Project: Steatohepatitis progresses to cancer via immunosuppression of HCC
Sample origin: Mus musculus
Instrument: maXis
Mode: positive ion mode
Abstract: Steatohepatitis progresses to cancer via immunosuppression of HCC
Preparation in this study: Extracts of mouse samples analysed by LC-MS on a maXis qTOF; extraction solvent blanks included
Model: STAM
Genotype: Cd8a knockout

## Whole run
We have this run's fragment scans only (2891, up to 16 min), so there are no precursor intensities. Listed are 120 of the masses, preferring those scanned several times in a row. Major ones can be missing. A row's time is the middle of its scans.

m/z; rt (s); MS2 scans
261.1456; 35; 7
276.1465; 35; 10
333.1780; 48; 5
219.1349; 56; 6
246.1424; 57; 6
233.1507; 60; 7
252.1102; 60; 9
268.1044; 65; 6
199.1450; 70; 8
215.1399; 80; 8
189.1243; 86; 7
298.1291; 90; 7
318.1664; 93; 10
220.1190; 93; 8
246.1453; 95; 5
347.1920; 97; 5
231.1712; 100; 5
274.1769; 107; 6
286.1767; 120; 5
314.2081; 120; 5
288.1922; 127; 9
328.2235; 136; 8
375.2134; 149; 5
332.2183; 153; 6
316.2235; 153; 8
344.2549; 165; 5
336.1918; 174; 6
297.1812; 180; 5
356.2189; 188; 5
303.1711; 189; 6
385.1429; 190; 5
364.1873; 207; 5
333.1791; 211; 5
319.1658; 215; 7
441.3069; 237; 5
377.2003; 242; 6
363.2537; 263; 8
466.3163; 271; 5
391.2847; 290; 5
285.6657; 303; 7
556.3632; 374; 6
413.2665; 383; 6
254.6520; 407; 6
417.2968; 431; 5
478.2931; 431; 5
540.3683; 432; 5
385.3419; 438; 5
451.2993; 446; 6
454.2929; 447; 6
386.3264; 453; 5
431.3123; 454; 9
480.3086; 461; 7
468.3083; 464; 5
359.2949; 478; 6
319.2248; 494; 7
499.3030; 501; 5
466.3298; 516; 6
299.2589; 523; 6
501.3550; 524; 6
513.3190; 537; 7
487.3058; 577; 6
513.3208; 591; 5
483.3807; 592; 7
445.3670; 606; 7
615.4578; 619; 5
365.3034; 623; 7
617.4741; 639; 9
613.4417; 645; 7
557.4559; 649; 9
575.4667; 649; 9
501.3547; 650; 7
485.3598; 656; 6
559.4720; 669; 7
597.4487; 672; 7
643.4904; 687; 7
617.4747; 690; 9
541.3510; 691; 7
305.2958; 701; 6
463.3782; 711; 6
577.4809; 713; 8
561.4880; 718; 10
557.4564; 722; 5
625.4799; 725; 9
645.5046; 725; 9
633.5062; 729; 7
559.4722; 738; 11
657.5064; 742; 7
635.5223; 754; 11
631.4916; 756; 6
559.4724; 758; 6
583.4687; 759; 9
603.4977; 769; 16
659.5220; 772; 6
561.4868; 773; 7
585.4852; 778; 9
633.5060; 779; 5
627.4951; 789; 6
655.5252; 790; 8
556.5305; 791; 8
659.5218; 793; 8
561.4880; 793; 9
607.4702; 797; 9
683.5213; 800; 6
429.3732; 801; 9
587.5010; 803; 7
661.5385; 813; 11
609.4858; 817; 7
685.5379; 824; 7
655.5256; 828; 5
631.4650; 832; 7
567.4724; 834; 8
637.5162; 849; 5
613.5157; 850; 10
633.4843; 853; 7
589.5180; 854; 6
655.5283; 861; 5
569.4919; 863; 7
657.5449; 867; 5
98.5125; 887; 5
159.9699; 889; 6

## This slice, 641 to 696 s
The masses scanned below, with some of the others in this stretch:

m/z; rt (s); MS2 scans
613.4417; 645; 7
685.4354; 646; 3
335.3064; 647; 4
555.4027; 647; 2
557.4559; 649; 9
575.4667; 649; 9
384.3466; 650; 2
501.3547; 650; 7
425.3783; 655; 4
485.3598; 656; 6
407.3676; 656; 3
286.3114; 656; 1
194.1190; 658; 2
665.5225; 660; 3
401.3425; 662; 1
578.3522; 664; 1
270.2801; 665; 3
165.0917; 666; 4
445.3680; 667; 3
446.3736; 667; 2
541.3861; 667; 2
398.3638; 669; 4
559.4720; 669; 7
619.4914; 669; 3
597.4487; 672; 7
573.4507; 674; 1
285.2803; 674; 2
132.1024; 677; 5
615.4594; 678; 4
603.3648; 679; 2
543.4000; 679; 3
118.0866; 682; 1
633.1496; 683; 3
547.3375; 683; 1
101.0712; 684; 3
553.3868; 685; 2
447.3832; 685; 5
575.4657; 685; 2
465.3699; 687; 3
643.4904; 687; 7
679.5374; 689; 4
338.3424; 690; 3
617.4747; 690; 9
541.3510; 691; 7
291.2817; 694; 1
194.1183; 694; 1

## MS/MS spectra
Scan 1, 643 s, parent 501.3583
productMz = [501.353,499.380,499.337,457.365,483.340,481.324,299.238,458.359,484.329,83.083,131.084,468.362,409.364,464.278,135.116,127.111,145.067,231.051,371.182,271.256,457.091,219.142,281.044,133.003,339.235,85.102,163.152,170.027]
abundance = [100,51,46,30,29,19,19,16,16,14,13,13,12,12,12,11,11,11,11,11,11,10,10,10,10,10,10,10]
Neutral losses: NH3 to 484.329, CO2 to 457.365. Fragments with one fitting formula: 85.102 C6H13+.

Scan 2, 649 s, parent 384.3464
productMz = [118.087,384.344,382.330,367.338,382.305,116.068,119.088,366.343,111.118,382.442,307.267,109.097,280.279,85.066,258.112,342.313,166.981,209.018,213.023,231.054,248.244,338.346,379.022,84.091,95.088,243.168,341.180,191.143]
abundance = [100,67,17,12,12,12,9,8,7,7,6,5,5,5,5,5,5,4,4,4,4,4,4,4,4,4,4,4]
Tentatively N-Stearoyl valine, CCCCCCCCCCCCCCCCCC(=O)NC(C(=O)O)C(C)C or a related isomer (C23H45NO3, [M+H]+). Confidence 0.58. Class: Carboxylic acids and derivatives.
Chance of each structure for C23H45NO3 [M+H]+: N-Stearoyl valine, CCCCCCCCCCCCCCCCCC(=O)NC(C(=O)O)C(C)C: 0.14 | 2-(octadecanoylamino)pentanoic acid, CCCCCCCCCCCCCCCCCC(=O)NC(CCC)C(=O)O: 0.05 | not listed: 0.81
Peaks: 384.344 C23H46NO3+ (precursor) | 118.087 C5H12NO2+ | 111.118 C8H15+ | 85.066 C5H9O+

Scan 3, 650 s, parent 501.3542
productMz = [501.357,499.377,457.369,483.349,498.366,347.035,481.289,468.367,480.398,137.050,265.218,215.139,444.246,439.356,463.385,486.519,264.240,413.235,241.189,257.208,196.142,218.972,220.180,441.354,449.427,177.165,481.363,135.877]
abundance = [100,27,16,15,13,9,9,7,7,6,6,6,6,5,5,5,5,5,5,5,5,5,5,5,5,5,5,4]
Best ion formula, uncertain: C31H49O5+. A better scan would help confirm this.

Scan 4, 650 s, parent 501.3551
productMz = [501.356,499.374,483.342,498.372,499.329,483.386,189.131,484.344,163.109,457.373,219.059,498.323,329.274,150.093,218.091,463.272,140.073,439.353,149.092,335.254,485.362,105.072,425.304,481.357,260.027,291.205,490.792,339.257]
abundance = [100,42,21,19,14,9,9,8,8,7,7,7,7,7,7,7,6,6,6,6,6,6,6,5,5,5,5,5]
Best ion formula, uncertain: C31H49O5+. A better scan would help confirm this.

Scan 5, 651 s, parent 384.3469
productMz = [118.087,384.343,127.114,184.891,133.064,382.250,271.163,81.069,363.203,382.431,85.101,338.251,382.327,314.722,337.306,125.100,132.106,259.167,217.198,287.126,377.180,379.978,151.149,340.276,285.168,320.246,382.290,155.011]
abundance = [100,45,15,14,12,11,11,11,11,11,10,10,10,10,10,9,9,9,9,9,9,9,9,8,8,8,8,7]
The ion is C23H46NO3+. Confidence 0.98. Class: Carboxylic acids and derivatives.
Chance of each structure for C23H45NO3 [M+H]+: N-Stearoyl valine, CCCCCCCCCCCCCCCCCC(=O)NC(C(=O)O)C(C)C: 0.07 | 2-(octadecanoylamino)pentanoic acid, CCCCCCCCCCCCCCCCCC(=O)NC(CCC)C(=O)O: 0.03 | not listed: 0.90
Peaks: 151.149 C11H19+ | 133.064 C9H9O+ | 118.087 C5H12NO2+ | 85.101 C6H13+ | 81.069 C6H9+

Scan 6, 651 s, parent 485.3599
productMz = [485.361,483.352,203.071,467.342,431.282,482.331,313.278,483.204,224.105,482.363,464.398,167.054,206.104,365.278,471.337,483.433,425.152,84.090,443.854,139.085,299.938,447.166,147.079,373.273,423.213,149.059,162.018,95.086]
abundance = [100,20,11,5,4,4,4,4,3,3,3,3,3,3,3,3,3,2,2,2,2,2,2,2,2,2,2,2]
Fragments with one fitting formula: 95.086 C7H11+.

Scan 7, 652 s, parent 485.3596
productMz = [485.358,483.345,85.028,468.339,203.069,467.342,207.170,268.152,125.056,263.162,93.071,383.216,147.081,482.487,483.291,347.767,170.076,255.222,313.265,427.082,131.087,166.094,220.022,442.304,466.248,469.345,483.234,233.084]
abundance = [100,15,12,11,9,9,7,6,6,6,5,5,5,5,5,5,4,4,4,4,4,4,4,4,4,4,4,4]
Fragments with one fitting formula: 93.071 C7H9+.

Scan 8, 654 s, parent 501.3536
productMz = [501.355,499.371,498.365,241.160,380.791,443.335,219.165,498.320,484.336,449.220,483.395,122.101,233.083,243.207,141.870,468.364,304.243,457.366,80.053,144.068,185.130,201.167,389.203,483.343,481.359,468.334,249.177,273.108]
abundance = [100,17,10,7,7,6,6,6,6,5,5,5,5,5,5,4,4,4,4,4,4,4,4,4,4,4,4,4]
Best ion formula, uncertain: C31H49O5+. A better scan would help confirm this.

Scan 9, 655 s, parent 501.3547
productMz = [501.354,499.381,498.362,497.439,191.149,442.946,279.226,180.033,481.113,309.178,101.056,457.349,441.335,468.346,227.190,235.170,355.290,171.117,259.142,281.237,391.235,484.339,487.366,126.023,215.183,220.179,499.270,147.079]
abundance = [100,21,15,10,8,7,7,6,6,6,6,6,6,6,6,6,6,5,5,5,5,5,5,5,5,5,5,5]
Best ion formula, uncertain: C31H49O5+. A better scan would help confirm this.

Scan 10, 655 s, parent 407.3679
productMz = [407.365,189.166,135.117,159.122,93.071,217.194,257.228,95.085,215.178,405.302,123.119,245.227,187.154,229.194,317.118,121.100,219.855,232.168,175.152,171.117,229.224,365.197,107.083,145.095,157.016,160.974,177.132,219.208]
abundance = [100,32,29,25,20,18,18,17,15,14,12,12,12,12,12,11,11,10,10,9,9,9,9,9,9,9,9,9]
Best ion formula, uncertain: C30H47+. This ion alone may not settle the call.

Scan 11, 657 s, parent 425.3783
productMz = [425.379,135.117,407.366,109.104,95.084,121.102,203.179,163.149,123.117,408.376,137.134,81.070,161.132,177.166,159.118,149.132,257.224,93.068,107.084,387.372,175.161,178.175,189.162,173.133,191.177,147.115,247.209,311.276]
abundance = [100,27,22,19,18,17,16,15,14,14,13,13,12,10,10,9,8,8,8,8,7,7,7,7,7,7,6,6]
The ion is C30H49O+. Confidence 0.99.
Peaks: 425.379 C30H49O+ (precursor) | 407.366 C30H47+ (loss of H2O) | 311.276 C23H35+ (loss of C7H14O) | 203.179 C15H23+ | 189.162 C14H21+ | 177.166 C13H21+ | 173.133 C13H17+ | 163.149 C12H19+ | 161.132 C12H17+ | 159.118 C12H15+ | 149.132 C11H17+ | 147.115 C11H15+ | 137.134 C10H17+ | 135.117 C10H15+ | 123.117 C9H15+ | 121.102 C9H13+ | 107.084 C8H11+ | 81.070 C6H9+

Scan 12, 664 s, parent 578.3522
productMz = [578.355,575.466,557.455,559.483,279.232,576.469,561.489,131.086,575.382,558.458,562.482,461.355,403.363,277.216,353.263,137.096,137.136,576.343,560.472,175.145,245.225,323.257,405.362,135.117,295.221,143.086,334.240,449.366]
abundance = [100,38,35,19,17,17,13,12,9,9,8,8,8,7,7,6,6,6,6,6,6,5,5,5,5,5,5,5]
Fragments with one fitting formula: 143.086 C11H11+, 131.086 C10H11+.

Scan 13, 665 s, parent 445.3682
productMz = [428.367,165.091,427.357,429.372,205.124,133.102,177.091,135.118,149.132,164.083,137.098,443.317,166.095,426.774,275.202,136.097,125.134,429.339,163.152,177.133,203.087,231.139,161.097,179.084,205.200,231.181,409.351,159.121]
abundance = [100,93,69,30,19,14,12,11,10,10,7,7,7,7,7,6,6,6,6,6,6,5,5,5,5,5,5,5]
The ion is C29H49O3+. Confidence 1.00. Class: Prenol lipids.
Peaks: 429.339 C28H45O3+ (loss of CH4) | 427.357 C29H47O2+ (loss of H2O) | 409.351 C29H45O+ (loss of 2 H2O) | 275.202 C18H27O2+ (loss of C11H22O) | 231.139 C15H19O2+ | 205.124 C13H17O2+ | 179.084 C14H11+ | 177.091 C11H13O2+ | 165.091 C10H13O2+ | 161.097 C11H13O+ | 149.132 C11H17+ | 137.098 C9H13O+ | 135.118 C10H15+ | 133.102 C10H13+ | 125.134 C9H17+

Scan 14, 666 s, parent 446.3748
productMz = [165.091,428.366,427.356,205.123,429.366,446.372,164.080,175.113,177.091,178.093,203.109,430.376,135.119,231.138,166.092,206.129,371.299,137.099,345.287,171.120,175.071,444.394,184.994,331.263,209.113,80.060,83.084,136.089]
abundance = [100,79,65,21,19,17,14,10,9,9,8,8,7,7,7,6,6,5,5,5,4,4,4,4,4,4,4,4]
Formula only (level 4): C27H47N3O2, [M+H]+.
Peaks: 446.372 C27H48N3O2+ (precursor) | 428.366 C27H46N3O+ (loss of H2O) | 371.299 C25H39O2+ (loss of C2H9N3) | 345.287 C22H37N2O+ (loss of C5H11NO) | 331.263 C22H35O2+ (loss of C5H13N3) | 231.138 C15H19O2+ | 205.123 C13H17O2+ | 203.109 C13H15O2+ | 177.091 C11H13O2+ | 175.113 C12H15O+ | 165.091 C10H13O2+

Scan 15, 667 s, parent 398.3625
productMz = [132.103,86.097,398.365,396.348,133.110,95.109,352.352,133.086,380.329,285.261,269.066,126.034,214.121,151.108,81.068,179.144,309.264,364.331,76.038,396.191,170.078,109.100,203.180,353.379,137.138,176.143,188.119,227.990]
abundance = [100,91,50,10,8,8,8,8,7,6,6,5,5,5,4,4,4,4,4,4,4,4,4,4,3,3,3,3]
Likely formula C24H47NO3 ([M+H]+, ion C24H48NO3+). Confidence 0.93. Class: Carboxylic acids and derivatives.
Chance of each structure for C24H47NO3 [M+H]+: 4-methyl-2-(octadecanoylamino)pentanoic acid, CCCCCCCCCCCCCCCCCC(=O)NC(CC(C)C)C(=O)O: 0.34 | 3-methyl-2-(octadecanoylamino)pentanoic acid, CCCCCCCCCCCCCCCCCC(=O)NC(C(=O)O)C(C)CC: 0.05 | not listed: 0.61
Peaks: 398.365 C24H48NO3+ (precursor) | 285.261 C21H33+ | 179.144 C12H19O+ | 132.103 C6H14NO2+ | 86.097 C5H12N+ | 81.068 C6H9+

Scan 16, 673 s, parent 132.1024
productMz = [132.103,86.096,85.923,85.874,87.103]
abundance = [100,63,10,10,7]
The ion is C6H14NO2+. Confidence 1.00. Class: Carboxylic acids and derivatives. May be an in-source fragment.
Peaks: 132.103 C6H14NO2+ (precursor) | 86.096 C5H12N+ (loss of CH2O2)

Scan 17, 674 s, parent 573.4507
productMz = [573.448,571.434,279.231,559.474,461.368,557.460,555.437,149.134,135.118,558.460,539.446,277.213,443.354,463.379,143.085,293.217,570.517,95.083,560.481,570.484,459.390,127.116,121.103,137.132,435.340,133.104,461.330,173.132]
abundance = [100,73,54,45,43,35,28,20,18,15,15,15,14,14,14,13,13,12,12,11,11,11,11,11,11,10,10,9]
Best ion formula, uncertain: C36H61O5+. This spectrum alone may not be enough to confirm it.

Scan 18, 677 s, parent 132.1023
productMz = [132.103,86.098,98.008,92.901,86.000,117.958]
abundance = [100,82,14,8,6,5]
Likely formula C6H13NO2 ([M+H]+, ion C6H14NO2+). Confidence 0.93. Class: Carboxylic acids and derivatives.
Chance of each structure for C6H13NO2 [M+H]+: Leucine, CC(C)CC(N)C(=O)O: 0.30 | Isoleucine, CCC(C)C(N)C(=O)O: 0.04 | not listed: 0.66
Peaks: 132.103 C6H14NO2+ (precursor) | 86.098 C5H12N+ (loss of CH2O2)

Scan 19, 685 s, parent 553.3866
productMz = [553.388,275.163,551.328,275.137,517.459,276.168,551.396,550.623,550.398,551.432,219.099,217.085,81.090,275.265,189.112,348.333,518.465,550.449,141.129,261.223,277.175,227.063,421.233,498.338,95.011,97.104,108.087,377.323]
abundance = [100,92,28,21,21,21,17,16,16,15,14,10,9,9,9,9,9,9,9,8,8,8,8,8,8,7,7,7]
Fragments with one fitting formula: 141.129 C9H17O+.

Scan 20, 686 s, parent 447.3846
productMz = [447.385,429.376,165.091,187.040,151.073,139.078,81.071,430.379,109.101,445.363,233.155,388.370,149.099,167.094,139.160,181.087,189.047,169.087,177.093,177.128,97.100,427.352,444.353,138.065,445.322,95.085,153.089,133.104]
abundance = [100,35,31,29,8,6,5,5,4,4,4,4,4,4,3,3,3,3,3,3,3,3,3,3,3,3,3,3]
The ion is C29H51O3+. Confidence 0.99.
Chance of each structure for C29H50O3 [M+H]+: Tocopherylquinone, CC1=C(C)C(=O)C(CCC(C)(O)CCCC(C)CCCC(C)CCCC(C)C)=C(C)C1=O: 0.47 | 13-hydroxy-alpha-tocopherol, Cc1c(C)c2c(c(C)c1O)CCC(C)(CCCC(C)CCCC(C)CCCC(C)CO)O2: 0.11 | Cc1c(C)c2c(c(C)c1O)CCC(C)(CCCCCCCCCCCCCCCCO)O2: 0.05 | Cc1c(C)c2c(c(C)c1O)CCC(C)(CCCC(C)CCCC(C)CCC(O)C(C)C)O2: 0.03 | not listed: 0.34
Peaks: 447.385 C29H51O3+ (precursor) | 429.376 C29H49O2+ (loss of H2O) | 233.155 C15H21O2+ | 181.087 C10H13O3+ | 177.128 C12H17O+ | 177.093 C11H13O2+ | 169.087 C9H13O3+ | 165.091 C10H13O2+ | 109.101 C8H13+ | 97.100 C7H13+ | 95.085 C7H11+ | 81.071 C6H9+

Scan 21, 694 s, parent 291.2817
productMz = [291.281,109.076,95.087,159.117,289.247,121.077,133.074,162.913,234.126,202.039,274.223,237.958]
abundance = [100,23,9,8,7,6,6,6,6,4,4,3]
Fragments with one fitting formula: 95.087 C7H11+. Ranked ion formulas (unconfirmed): C19H35N2+ 0.29.

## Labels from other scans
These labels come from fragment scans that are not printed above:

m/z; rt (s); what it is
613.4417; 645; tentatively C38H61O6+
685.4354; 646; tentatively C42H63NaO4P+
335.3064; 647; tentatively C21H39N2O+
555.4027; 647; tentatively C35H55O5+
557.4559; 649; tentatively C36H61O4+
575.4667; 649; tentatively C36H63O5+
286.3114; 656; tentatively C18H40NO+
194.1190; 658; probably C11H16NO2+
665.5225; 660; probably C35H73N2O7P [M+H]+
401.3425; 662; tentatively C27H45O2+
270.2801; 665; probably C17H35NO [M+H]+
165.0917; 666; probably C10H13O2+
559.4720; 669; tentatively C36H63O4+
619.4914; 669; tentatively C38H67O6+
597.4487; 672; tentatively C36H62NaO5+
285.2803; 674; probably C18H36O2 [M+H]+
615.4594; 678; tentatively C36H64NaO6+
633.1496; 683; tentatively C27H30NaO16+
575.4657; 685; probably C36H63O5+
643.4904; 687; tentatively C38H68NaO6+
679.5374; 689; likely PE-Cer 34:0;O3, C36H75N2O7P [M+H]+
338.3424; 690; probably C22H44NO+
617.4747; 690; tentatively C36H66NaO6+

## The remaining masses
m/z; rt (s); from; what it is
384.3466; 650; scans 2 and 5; tentatively N-Stearoyl valine or an isomer, C23H45NO3 [M+H]+
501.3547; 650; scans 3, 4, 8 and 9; tentatively C31H49O5+
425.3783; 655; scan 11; C30H49O+
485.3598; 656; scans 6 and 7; no label
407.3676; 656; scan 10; tentatively C30H47+
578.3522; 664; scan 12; no label
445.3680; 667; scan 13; C29H49O3+
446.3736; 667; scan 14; probably C27H47N3O2 [M+H]+
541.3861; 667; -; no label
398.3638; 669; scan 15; probably C24H47NO3 [M+H]+
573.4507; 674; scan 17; tentatively C36H61O5+
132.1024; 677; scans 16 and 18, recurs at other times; probably C6H13NO2 [M+H]+ (perhaps background, or a peak's tail)
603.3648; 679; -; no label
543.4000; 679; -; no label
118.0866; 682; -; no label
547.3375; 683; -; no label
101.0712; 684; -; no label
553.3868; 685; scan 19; no label
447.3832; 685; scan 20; C29H51O3+
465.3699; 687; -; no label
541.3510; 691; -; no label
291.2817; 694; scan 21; no label
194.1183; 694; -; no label